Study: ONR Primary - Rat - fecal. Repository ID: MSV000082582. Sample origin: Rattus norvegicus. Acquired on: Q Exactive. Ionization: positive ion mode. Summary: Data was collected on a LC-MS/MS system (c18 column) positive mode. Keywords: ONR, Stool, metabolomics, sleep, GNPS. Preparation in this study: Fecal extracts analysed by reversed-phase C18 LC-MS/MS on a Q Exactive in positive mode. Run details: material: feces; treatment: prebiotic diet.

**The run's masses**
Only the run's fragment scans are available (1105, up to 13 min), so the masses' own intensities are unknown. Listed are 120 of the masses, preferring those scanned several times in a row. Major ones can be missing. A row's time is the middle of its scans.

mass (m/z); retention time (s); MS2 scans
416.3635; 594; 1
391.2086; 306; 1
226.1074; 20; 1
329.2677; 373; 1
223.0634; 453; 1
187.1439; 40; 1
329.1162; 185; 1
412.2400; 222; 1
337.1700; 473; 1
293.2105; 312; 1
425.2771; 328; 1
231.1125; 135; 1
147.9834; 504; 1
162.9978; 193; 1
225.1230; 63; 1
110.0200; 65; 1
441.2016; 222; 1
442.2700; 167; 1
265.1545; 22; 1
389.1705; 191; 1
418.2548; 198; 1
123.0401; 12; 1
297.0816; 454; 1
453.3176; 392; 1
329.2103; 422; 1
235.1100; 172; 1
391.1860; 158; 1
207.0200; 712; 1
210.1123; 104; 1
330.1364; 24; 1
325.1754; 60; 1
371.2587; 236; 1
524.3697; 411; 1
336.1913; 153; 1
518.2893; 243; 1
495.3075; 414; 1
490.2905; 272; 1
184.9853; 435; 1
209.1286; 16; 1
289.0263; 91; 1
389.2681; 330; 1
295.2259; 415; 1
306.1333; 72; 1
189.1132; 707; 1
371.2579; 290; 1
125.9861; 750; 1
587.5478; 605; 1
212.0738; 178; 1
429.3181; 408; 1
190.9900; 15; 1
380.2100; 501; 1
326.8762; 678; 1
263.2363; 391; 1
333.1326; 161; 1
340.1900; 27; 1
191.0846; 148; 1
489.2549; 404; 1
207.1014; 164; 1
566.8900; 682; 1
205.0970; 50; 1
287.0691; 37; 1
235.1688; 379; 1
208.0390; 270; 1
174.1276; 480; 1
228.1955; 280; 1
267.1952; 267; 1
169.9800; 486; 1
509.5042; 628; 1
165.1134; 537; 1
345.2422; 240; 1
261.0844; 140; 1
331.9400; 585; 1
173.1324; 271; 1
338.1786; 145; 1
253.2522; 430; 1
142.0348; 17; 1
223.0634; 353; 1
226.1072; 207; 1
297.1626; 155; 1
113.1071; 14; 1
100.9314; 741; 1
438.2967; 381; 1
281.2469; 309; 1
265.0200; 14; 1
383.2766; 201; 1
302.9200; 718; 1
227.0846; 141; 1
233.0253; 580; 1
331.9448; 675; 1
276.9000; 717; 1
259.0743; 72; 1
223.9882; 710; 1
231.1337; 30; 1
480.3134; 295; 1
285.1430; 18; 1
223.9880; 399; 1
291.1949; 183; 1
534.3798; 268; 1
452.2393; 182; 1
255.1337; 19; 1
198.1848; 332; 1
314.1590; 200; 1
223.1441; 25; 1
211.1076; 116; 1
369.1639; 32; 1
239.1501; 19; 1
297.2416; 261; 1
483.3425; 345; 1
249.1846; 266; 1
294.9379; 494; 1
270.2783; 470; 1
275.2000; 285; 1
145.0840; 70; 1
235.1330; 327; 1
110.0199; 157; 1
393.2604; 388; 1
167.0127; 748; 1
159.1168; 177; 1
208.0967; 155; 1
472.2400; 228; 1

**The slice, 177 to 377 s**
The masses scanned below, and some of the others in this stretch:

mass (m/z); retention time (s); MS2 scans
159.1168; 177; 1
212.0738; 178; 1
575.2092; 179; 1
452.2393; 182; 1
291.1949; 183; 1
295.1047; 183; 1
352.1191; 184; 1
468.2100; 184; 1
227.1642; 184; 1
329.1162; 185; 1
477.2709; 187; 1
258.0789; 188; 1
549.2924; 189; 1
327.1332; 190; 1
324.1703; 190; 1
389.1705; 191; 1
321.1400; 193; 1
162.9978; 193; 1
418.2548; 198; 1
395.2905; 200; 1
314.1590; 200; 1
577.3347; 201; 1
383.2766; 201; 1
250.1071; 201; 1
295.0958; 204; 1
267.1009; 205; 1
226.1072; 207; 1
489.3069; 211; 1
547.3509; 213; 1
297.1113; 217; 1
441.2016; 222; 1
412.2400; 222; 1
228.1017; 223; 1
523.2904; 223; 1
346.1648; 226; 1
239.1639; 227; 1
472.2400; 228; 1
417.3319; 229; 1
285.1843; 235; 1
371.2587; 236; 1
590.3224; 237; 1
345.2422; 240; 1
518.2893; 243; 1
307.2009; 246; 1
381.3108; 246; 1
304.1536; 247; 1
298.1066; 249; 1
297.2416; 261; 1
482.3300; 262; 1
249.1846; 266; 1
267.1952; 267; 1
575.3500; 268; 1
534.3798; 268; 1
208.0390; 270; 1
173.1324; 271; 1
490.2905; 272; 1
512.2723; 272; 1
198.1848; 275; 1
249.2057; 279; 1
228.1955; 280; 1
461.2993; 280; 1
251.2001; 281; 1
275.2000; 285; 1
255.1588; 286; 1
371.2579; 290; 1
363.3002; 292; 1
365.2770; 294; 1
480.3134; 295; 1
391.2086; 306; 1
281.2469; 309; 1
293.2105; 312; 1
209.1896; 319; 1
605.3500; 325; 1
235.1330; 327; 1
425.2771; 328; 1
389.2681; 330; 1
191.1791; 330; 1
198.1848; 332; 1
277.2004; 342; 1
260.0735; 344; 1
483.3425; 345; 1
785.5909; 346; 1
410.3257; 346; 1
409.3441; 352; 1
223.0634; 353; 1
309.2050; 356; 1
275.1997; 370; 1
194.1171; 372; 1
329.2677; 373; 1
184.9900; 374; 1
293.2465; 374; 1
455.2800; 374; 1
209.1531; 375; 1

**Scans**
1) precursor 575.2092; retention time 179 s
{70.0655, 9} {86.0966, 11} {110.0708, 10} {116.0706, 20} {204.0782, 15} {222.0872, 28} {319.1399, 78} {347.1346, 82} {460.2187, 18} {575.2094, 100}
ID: Fragments with one fitting formula: 116.0706 C5H10NO2+, 110.0708 C5H8N3+, 86.0966 C5H12N+, 70.0655 C4H8N+. Formula: undetermined. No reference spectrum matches.

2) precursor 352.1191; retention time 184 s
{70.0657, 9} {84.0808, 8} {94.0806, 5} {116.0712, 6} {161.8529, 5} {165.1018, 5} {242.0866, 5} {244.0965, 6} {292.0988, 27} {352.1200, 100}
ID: Neutral losses: C2H4O2 to 292.0988. Fragments with one fitting formula: 116.0712 C5H10NO2+, 84.0808 C5H10N+, 70.0657 C4H8N+. Formula: undetermined. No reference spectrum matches.

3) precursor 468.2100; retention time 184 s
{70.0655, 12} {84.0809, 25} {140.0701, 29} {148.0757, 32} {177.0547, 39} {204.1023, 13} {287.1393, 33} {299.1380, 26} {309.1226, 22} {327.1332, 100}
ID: Fragments with one fitting formula: 84.0809 C5H10N+, 70.0655 C4H8N+. Formula: undetermined. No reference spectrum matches.

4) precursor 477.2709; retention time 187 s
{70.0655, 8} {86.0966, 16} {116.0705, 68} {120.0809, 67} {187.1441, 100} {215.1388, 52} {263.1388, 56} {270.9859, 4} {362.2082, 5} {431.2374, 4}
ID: C24H37N4O6+; most likely C24H36N4O6 as [M+H]+. No structure assigned. (p = 0.98).
Candidates for C24H36N4O6 [M+H]+, with the chance of each: CCC(C)C(NC(=O)C(N)C(C)O)C(=O)NC(Cc1ccccc1)C(=O)N1CCCC1C(=O)O (in silico), p=19% | CC(C)CC(NC(=O)C(N)C(C)O)C(=O)NC(Cc1ccccc1)C(=O)N1CCCC1C(=O)O (in silico), p=3% | not listed, p=78%
Annotated peaks: m/z 70.0655 C4H8N+ | m/z 86.0966 C5H12N+ | m/z 116.0705 C5H10NO2+ | m/z 120.0809 C8H10N+ | m/z 187.1441 C9H19N2O2+ | m/z 215.1388 C10H19N2O3+ | m/z 263.1388 C14H19N2O3+ | m/z 362.2082 C19H28N3O4+

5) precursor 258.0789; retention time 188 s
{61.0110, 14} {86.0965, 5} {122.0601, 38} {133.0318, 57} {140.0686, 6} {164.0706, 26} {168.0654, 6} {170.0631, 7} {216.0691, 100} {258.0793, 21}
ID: Level 4: C11H15NO4S | [M+H]+.
Annotated peaks: m/z 61.0110 C2H5S+ | m/z 86.0965 C5H12N+ | m/z 122.0601 C7H8NO+ | m/z 133.0318 C5H9O2S+ | m/z 164.0706 C9H10NO2+ loss of C2H6O2S | m/z 168.0654 C8H10NO3+ loss of C3H6OS | m/z 170.0631 C8H12NOS+ loss of C3H4O3 | m/z 216.0691 C9H14NO3S+ loss of C2H2O | m/z 258.0793 C11H16NO4S+ (precursor)

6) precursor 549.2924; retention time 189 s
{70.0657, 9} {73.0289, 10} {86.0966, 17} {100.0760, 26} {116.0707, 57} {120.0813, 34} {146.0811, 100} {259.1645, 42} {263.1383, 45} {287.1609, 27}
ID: C27H41N4O8+; most likely C27H40N4O8 as [M+H]+. No structure assigned. (p = 0.96).
Annotated peaks: m/z 70.0657 C4H8N+ | m/z 73.0289 C3H5O2+ | m/z 86.0966 C5H12N+ | m/z 100.0760 C5H10NO+ | m/z 116.0707 C5H10NO2+ | m/z 120.0813 C8H10N+ | m/z 146.0811 C6H12NO3+ | m/z 259.1645 C12H23N2O4+ | m/z 263.1383 C14H19N2O3+ | m/z 287.1609 C13H23N2O5+

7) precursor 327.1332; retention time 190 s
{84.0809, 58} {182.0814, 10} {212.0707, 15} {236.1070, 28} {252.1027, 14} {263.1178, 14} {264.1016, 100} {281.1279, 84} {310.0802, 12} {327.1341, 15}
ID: C18H19N2O4+; most likely C18H18N2O4 as [M+H]+. No structure assigned. (p = 0.82).
Candidates for C18H18N2O4 [M+H]+, with the chance of each: NC(CCCCN1C(=O)c2cccc3cccc(c23)C1=O)C(=O)O (in silico), p=18% | not listed, p=82%
Annotated peaks: m/z 84.0809 C5H10N+ | m/z 182.0814 C9H12NO3+ | m/z 212.0707 C13H10NO2+ | m/z 236.1070 C16H14NO+ loss of C2H5NO3 | m/z 252.1027 C16H14NO2+ loss of C2H5NO2 | m/z 263.1178 C17H15N2O+ loss of CH2O2 + H2O | m/z 264.1016 C17H14NO2+ loss of CH5NO2 | m/z 281.1279 C17H17N2O2+ loss of CH2O2 | m/z 327.1341 C18H19N2O4+ (precursor)

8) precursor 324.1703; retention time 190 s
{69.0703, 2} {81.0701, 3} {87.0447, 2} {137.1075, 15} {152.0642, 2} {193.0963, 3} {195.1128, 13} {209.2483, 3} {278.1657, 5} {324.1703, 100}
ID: C19H22N3O2+; most likely C19H21N3O2 as [M+H]+. No structure assigned. (p = 0.71).
Candidates for C19H21N3O2 [M+H]+, with the chance of each: CC(O)C(CCc1cccc2ccccc12)n1cnc(C(N)=O)c1, p=17% | not listed, p=83%
Annotated peaks: m/z 69.0703 C5H9+ | m/z 81.0701 C6H9+ | m/z 87.0447 C4H7O2+ | m/z 137.1075 C8H13N2+ | m/z 193.0963 C10H13N2O2+ | m/z 195.1128 C10H15N2O2+ | m/z 278.1657 C18H20N3+ loss of CH2O2 | m/z 324.1703 C19H22N3O2+ (precursor)

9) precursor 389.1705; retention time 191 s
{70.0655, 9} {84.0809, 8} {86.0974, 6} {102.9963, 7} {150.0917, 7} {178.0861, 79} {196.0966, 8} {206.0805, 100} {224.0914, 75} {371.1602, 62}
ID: Ion formula C20H25N2O6+; adduct and structure open. (p = 0.91).
Annotated peaks: m/z 70.0655 C4H8N+ | m/z 84.0809 C5H10N+ | m/z 86.0974 C5H12N+ | m/z 150.0917 C9H12NO+ | m/z 178.0861 C10H12NO2+ | m/z 196.0966 C10H14NO3+ | m/z 206.0805 C11H12NO3+ | m/z 224.0914 C11H14NO4+ | m/z 371.1602 C20H23N2O5+ loss of H2O

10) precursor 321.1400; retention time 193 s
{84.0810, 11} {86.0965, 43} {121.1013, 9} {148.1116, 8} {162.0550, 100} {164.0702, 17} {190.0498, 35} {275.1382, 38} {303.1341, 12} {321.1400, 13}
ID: Fragments with one fitting formula: 148.1116 C10H14N+, 121.1013 C9H13+, 86.0965 C5H12N+, 84.0810 C5H10N+. Formula: undetermined. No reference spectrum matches.

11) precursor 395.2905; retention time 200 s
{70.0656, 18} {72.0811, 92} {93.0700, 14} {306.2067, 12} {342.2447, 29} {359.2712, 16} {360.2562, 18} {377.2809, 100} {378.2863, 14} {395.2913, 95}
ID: C22H39N2O4+; most likely C22H38N2O4 as [M+H]+. No structure assigned. (p = 0.89).
Annotated peaks: m/z 70.0656 C4H8N+ | m/z 72.0811 C4H10N+ | m/z 93.0700 C7H9+ | m/z 306.2067 C18H28NO3+ loss of C4H11NO | m/z 342.2447 C22H32NO2+ loss of 2 H2O + NH3 | m/z 359.2712 C22H35N2O2+ loss of 2 H2O | m/z 377.2809 C22H37N2O3+ loss of H2O | m/z 395.2913 C22H39N2O4+ (precursor)

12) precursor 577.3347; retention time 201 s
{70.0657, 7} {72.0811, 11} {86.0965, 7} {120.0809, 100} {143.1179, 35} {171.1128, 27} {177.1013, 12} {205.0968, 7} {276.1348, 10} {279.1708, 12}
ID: C28H45N6O7+; most likely C28H44N6O7 as [M+H]+. No structure assigned. (p = 0.86).
Annotated peaks: m/z 70.0657 C4H8N+ | m/z 72.0811 C4H10N+ | m/z 86.0965 C5H12N+ | m/z 120.0809 C8H10N+ | m/z 143.1179 C7H15N2O+ | m/z 171.1128 C8H15N2O2+ | m/z 205.0968 C11H13N2O2+ | m/z 276.1348 C14H18N3O3+ | m/z 279.1708 C15H23N2O3+

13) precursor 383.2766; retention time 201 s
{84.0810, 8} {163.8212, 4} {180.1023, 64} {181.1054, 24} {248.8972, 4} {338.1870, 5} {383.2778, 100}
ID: Fragments with one fitting formula: 84.0810 C5H10N+. Formula: undetermined. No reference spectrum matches.

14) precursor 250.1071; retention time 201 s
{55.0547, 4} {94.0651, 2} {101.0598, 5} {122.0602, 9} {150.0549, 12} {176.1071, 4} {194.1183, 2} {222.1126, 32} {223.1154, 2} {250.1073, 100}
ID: Ion formula C13H16NO4+; adduct and structure open. (p = 1.00).
Annotated peaks: m/z 55.0547 C4H7+ | m/z 94.0651 C6H8N+ | m/z 101.0598 C5H9O2+ | m/z 122.0602 C7H8NO+ | m/z 150.0549 C8H8NO2+ | m/z 176.1071 C11H14NO+ loss of C2H2O3 | m/z 194.1183 C11H16NO2+ loss of C2O2 | m/z 222.1126 C12H16NO3+ loss of CO | m/z 250.1073 C13H16NO4+ (precursor)

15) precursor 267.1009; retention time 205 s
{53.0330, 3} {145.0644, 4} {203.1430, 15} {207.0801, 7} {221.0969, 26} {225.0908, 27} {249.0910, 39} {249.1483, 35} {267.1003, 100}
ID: Ion formula C17H15O3+; adduct and structure open. (p = 1.00).
Annotated peaks: m/z 145.0644 C10H9O+ | m/z 207.0801 C15H11O+ loss of C2H4O2 | m/z 221.0969 C16H13O+ loss of CH2O2 | m/z 225.0908 C15H13O2+ loss of C2H2O | m/z 249.0910 C17H13O2+ loss of H2O | m/z 267.1003 C17H15O3+ (precursor)

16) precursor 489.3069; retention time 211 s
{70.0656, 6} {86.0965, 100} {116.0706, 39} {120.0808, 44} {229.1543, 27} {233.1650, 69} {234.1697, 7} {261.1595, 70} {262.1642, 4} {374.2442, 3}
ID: Ion formula C26H41N4O5+; adduct and structure open. (p = 1.00).
Annotated peaks: m/z 70.0656 C4H8N+ | m/z 86.0965 C5H12N+ | m/z 116.0706 C5H10NO2+ | m/z 120.0808 C8H10N+ | m/z 229.1543 C11H21N2O3+ | m/z 233.1650 C14H21N2O+ | m/z 261.1595 C15H21N2O2+

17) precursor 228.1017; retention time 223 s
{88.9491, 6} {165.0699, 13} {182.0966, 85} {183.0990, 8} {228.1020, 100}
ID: C14H14NO2+; most likely C14H13NO2 as [M+H]+. No structure assigned. (p = 0.85).
Annotated peaks: m/z 165.0699 C13H9+ loss of CH5NO2 | m/z 182.0966 C13H12N+ loss of CH2O2 | m/z 228.1020 C14H14NO2+ (precursor)

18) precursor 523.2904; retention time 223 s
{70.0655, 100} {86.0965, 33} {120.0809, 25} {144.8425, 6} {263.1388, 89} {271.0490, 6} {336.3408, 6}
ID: C29H39N4O5+; most likely C29H38N4O5 as [M+H]+. No structure assigned. (p = 0.98).
Candidates for C29H38N4O5 [M+H]+, with the chance of each: CCC(C)C(NC(=O)C(N)Cc1ccccc1)C(=O)N1CCCC1C(=O)NC(Cc1ccccc1)C(=O)O (in silico), p=5% | CC(C)CC(N)C(=O)NC(Cc1ccccc1)C(=O)N1CCCC1C(=O)NC(Cc1ccccc1)C(=O)O (in silico), p=5% | CC(C)CC(NC(=O)C(N)Cc1ccccc1)C(=O)N1CCCC1C(=O)NC(Cc1ccccc1)C(=O)O (in silico), p=3% | not listed, p=87%
Annotated peaks: m/z 70.0655 C4H8N+ | m/z 86.0965 C5H12N+ | m/z 120.0809 C8H10N+ | m/z 263.1388 C14H19N2O3+

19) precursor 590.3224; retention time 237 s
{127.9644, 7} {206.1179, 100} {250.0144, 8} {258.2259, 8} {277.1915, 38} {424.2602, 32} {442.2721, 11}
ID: C34H44N3O6+; most likely C34H43N3O6 as [M+H]+. No structure assigned. (p = 0.90).
Candidates for C34H43N3O6 [M+H]+, with the chance of each: O=C(CCc1ccc(O)cc1)NCCCCN(CCCNC(=O)CCc1ccc(O)cc1)C(=O)CCc1ccc(O)cc1 (in silico), p=20% | not listed, p=80%
Annotated peaks: m/z 206.1179 C12H16NO2+ | m/z 277.1915 C16H25N2O2+ | m/z 424.2602 C25H34N3O3+

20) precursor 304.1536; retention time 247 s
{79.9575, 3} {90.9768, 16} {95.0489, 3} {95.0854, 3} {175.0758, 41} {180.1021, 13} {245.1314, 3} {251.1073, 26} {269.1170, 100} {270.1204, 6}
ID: [M+NH4]+ of C17H18O4, probably Diphenolic acid, CC(CCC(=O)O)(c1ccc(O)cc1)c1ccc(O)cc1. (p = 0.71).
Candidates for C17H18O4 [M+NH4]+, with the chance of each: Diphenolic acid, CC(CCC(=O)O)(c1ccc(O)cc1)c1ccc(O)cc1, p=71% | not listed, p=29%
Annotated peaks: m/z 175.0758 C11H11O2+ | m/z 180.1021 C10H14NO2+ | m/z 251.1073 C17H15O2+ loss of 2 H2O + NH3 | m/z 269.1170 C17H17O3+ loss of H2O + NH3

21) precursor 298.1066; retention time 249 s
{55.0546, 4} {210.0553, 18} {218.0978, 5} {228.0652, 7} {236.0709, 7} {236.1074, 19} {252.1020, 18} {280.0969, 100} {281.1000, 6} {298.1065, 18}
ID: C17H16NO4+; most likely C17H15NO4 as [M+H]+. No structure assigned. (p = 0.99).
Candidates for C17H15NO4 [M+H]+, with the chance of each: O=C(O)CCCCN1C(=O)c2cccc3cccc(c23)C1=O (in silico), p=20% | not listed, p=80%
Annotated peaks: m/z 210.0553 C13H8NO2+ loss of C4H8O2 | m/z 228.0652 C13H10NO3+ loss of C4H6O | m/z 236.0709 C15H10NO2+ loss of C2H6O2 | m/z 236.1074 C16H14NO+ loss of CH2O3 | m/z 252.1020 C16H14NO2+ loss of CH2O2 | m/z 280.0969 C17H14NO3+ loss of H2O | m/z 298.1065 C17H16NO4+ (precursor)

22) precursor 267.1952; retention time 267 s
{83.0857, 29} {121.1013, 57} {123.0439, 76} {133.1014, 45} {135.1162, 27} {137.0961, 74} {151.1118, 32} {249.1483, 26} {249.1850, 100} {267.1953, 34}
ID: Ion formula C16H27O3+; adduct and structure open. (p = 1.00).
Annotated peaks: m/z 83.0857 C6H11+ | m/z 121.1013 C9H13+ | m/z 123.0439 C7H7O2+ | m/z 133.1014 C10H13+ | m/z 135.1162 C10H15+ | m/z 137.0961 C9H13O+ | m/z 151.1118 C10H15O+ | m/z 249.1850 C16H25O2+ loss of H2O | m/z 267.1953 C16H27O3+ (precursor)

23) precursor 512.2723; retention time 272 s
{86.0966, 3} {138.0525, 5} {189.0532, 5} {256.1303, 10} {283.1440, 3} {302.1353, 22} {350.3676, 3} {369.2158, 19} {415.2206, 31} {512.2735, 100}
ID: C26H39N3NaO6+; most likely C26H39N3O6 as [M+Na]+. No structure assigned. (p = 0.95).
Annotated peaks: m/z 86.0966 C5H12N+ | m/z 138.0525 C5H9NNaO2+ | m/z 283.1440 C17H19N2O2+ | m/z 512.2735 C26H39N3NaO6+ (precursor)

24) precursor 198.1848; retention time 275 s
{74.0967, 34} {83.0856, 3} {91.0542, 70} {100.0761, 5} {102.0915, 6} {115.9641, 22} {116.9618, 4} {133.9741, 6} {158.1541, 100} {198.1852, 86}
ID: Ion formula probably C12H24NO+. (p = 0.74).
Annotated peaks: m/z 74.0967 C4H12N+ | m/z 91.0542 C7H7+ | m/z 100.0761 C5H10NO+ loss of C7H14 | m/z 102.0915 C5H12NO+ loss of C7H12 | m/z 158.1541 C9H20NO+ loss of C3H4 | m/z 198.1852 C12H24NO+ (precursor)

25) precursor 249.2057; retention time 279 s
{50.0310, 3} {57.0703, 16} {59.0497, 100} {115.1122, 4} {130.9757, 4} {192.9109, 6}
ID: C13H29O4+; most likely C13H28O4 as [M+H]+. No structure assigned. (p = 0.98).
Candidates for C13H28O4 [M+H]+, with the chance of each: Tri(propylene glycol) butyl ether, CCCCOCC(C)OCC(C)OCC(C)O, p=11% | 2-[2-(2-butoxypropoxy)propoxy]propan-1-ol, CCCCOC(C)COC(C)COC(C)CO, p=4% | 3-[3-(3-butoxypropoxy)propoxy]propan-1-ol, CCCCOCCCOCCCOCCCO, p=3% | not listed, p=82%
Annotated peaks: m/z 57.0703 C4H9+ | m/z 59.0497 C3H7O+ | m/z 115.1122 C7H15O+

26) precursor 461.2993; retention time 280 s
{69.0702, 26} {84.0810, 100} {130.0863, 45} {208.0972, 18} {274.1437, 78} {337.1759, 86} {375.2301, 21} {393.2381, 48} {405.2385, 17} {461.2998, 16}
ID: C26H41N2O5+; most likely C26H40N2O5 as [M+H]+. No structure assigned. (p = 0.89).
Annotated peaks: m/z 69.0702 C5H9+ | m/z 84.0810 C5H10N+ | m/z 130.0863 C6H12NO2+ | m/z 208.0972 C11H14NO3+ | m/z 274.1437 C16H20NO3+ | m/z 337.1759 C17H25N2O5+ | m/z 393.2381 C21H33N2O5+ loss of C5H8 | m/z 405.2385 C22H33N2O5+ loss of C4H8 | m/z 461.2998 C26H41N2O5+ (precursor)

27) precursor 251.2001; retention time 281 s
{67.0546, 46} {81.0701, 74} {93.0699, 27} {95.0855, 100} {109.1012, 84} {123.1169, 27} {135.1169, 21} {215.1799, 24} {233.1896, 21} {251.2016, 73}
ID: Ion formula C16H27O2+; adduct and structure open. (p = 1.00).
Annotated peaks: m/z 67.0546 C5H7+ | m/z 81.0701 C6H9+ | m/z 93.0699 C7H9+ | m/z 95.0855 C7H11+ | m/z 109.1012 C8H13+ | m/z 123.1169 C9H15+ | m/z 135.1169 C10H15+ | m/z 215.1799 C16H23+ loss of 2 H2O | m/z 233.1896 C16H25O+ loss of H2O | m/z 251.2016 C16H27O2+ (precursor)

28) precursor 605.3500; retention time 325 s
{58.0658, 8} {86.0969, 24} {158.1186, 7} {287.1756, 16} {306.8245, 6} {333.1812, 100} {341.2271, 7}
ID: Fragments with one fitting formula: 86.0969 C5H12N+, 58.0658 C3H8N+. Formula: undetermined. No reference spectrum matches.

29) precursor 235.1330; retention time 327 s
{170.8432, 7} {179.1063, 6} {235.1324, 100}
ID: Ion formula C14H19O3+; adduct and structure open. Another ion of the same compound would help confirm this.

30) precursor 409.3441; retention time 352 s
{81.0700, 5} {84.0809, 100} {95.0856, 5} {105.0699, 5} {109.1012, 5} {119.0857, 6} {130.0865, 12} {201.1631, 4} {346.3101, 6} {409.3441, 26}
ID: C24H45N2O3+; most likely C24H44N2O3 as [M+H]+. No structure assigned. (p = 0.96).
Annotated peaks: m/z 81.0700 C6H9+ | m/z 84.0809 C5H10N+ | m/z 95.0856 C7H11+ | m/z 105.0699 C8H9+ | m/z 109.1012 C8H13+ | m/z 119.0857 C9H11+ | m/z 130.0865 C6H12NO2+ | m/z 201.1631 C15H21+ | m/z 346.3101 C23H40NO+ loss of CH5NO2 | m/z 409.3441 C24H45N2O3+ (precursor)

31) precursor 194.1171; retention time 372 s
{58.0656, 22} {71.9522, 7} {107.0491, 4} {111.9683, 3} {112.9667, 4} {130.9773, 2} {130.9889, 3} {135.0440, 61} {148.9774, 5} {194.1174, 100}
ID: C11H16NO2+; most likely C11H16NO2 as [M]+. No structure assigned. (p = 0.80).
Candidates for C11H16NO2 [M]+, with the chance of each: (4-carboxyphenyl)methyl-trimethylazanium, C[N+](C)(C)Cc1ccc(C(=O)O)cc1, p=48% | (3-carboxyphenyl)methyl-trimethylazanium, C[N+](C)(C)Cc1cccc(C(=O)O)c1, p=3% | not listed, p=49%
Annotated peaks: m/z 58.0656 C3H8N+ | m/z 107.0491 C7H7O+ loss of C4H9NO | m/z 135.0440 C8H7O2+ loss of C3H9N | m/z 194.1174 C11H16NO2+ (precursor)

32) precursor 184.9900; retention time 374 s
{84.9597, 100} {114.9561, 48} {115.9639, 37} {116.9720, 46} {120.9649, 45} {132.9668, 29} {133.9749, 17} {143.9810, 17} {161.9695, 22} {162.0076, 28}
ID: Likely inorganic or metal-containing ion. (p = 0.80)

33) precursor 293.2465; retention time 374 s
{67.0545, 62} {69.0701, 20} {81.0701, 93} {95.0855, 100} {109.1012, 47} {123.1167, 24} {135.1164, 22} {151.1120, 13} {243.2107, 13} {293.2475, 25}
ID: Tentatively the lipid FA 18:3 methyl ester (C19H32O2, [M+H]+). (p = 0.57).
Annotated peaks: m/z 67.0545 C5H7+ | m/z 69.0701 C5H9+ | m/z 81.0701 C6H9+ | m/z 95.0855 C7H11+ | m/z 109.1012 C8H13+ | m/z 123.1167 C9H15+ | m/z 135.1164 C10H15+ | m/z 151.1120 C10H15O+ | m/z 243.2107 C18H27+ | m/z 293.2475 C19H33O2+ (precursor)

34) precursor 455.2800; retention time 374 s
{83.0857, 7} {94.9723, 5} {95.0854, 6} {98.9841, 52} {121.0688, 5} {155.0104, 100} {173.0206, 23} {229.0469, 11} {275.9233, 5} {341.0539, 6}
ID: Fragments with one fitting formula: 95.0854 C7H11+, 83.0857 C6H11+. Formula: undetermined. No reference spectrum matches.

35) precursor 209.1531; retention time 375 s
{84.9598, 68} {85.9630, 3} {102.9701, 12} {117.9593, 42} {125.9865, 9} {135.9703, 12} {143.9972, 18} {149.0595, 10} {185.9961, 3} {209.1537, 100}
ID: Ion formula C13H21O2+; adduct and structure open. This scan alone may not settle the call. Much of the strong signal is not assigned to this ion.

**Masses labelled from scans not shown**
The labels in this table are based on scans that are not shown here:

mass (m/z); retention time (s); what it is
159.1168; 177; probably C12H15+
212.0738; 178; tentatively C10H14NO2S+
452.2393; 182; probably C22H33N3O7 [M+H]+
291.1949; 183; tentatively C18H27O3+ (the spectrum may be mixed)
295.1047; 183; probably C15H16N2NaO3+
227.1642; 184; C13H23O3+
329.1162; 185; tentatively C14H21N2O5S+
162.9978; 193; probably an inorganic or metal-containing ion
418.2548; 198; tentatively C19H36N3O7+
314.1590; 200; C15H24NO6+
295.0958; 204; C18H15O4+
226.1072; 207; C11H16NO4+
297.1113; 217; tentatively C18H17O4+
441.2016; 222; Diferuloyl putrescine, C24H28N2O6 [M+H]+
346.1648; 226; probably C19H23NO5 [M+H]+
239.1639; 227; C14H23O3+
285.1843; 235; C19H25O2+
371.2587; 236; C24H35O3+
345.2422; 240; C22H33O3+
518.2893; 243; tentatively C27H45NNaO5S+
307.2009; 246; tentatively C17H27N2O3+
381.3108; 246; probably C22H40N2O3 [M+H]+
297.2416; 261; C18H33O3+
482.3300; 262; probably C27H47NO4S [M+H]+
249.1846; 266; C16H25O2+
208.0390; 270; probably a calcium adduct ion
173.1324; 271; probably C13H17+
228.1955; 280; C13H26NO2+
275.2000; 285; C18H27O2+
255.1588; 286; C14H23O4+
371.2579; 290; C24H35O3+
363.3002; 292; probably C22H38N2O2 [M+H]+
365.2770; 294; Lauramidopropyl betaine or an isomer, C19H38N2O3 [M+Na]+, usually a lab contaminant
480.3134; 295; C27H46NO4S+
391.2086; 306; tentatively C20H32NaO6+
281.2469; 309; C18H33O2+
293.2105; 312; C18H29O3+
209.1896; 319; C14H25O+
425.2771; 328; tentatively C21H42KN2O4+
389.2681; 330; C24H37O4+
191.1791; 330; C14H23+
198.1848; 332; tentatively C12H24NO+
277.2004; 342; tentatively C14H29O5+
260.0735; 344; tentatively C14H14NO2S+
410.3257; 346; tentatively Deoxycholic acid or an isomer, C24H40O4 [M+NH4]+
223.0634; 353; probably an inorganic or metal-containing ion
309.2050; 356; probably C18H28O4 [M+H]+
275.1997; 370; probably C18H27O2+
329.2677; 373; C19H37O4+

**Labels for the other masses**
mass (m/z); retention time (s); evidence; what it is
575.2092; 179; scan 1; not assigned
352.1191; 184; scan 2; not assigned
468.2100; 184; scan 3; not assigned
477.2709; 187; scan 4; probably C24H36N4O6 [M+H]+
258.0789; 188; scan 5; probably C11H15NO4S [M+H]+
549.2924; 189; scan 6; probably C27H40N4O8 [M+H]+
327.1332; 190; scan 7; probably C18H18N2O4 [M+H]+
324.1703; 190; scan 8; probably C19H21N3O2 [M+H]+
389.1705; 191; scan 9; C20H25N2O6+
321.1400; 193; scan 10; not assigned
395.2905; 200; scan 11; probably C22H38N2O4 [M+H]+
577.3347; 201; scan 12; probably C28H44N6O7 [M+H]+
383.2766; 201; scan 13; not assigned
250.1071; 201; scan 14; C13H16NO4+
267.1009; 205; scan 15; C17H15O3+
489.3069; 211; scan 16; C26H41N4O5+
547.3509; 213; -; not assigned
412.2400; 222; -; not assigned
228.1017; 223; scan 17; probably C14H13NO2 [M+H]+
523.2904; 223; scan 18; probably C29H38N4O5 [M+H]+
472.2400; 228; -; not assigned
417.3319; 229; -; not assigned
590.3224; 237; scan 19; probably C34H43N3O6 [M+H]+
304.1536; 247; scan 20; likely Diphenolic acid, C17H18O4 [M+NH4]+, usually a lab contaminant
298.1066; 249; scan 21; probably C17H15NO4 [M+H]+
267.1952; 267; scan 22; C16H27O3+
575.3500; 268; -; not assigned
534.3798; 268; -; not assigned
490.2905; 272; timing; probably [M+H]+ of the molecule that gives 512.2723 (C26H39N3O6)
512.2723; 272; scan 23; probably C26H39N3O6 [M+Na]+
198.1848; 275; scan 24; tentatively C12H24NO+
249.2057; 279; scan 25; probably C13H28O4 [M+H]+
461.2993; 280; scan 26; probably C26H40N2O5 [M+H]+
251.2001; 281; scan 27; C16H27O2+
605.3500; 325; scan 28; not assigned
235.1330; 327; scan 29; probably C14H19O3+
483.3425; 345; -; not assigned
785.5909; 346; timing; probably [2M+H]+ of the molecule that gives 410.3257 (tentatively Deoxycholic acid or an isomer)
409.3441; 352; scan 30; probably C24H44N2O3 [M+H]+
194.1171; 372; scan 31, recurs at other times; probably C11H16NO2 [M]+ (perhaps background, or a peak's tail)
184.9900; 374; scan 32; probably an inorganic or metal-containing ion
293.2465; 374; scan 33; tentatively FA 18:3 methyl ester, C19H32O2 [M+H]+
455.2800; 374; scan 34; not assigned
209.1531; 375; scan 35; probably C13H21O2+ (the spectrum may be mixed)

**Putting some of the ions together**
- At 272 s, 2 masses probably come from one molecule, C26H39N3O6: 512.2723 [M+Na]+ and 490.2905 [M+H]+.
- At 346 s, 2 masses probably come from one molecule, tentatively Deoxycholic acid or an isomer (C24H40O4): 410.3257 [M+NH4]+ and 785.5909 [2M+H]+.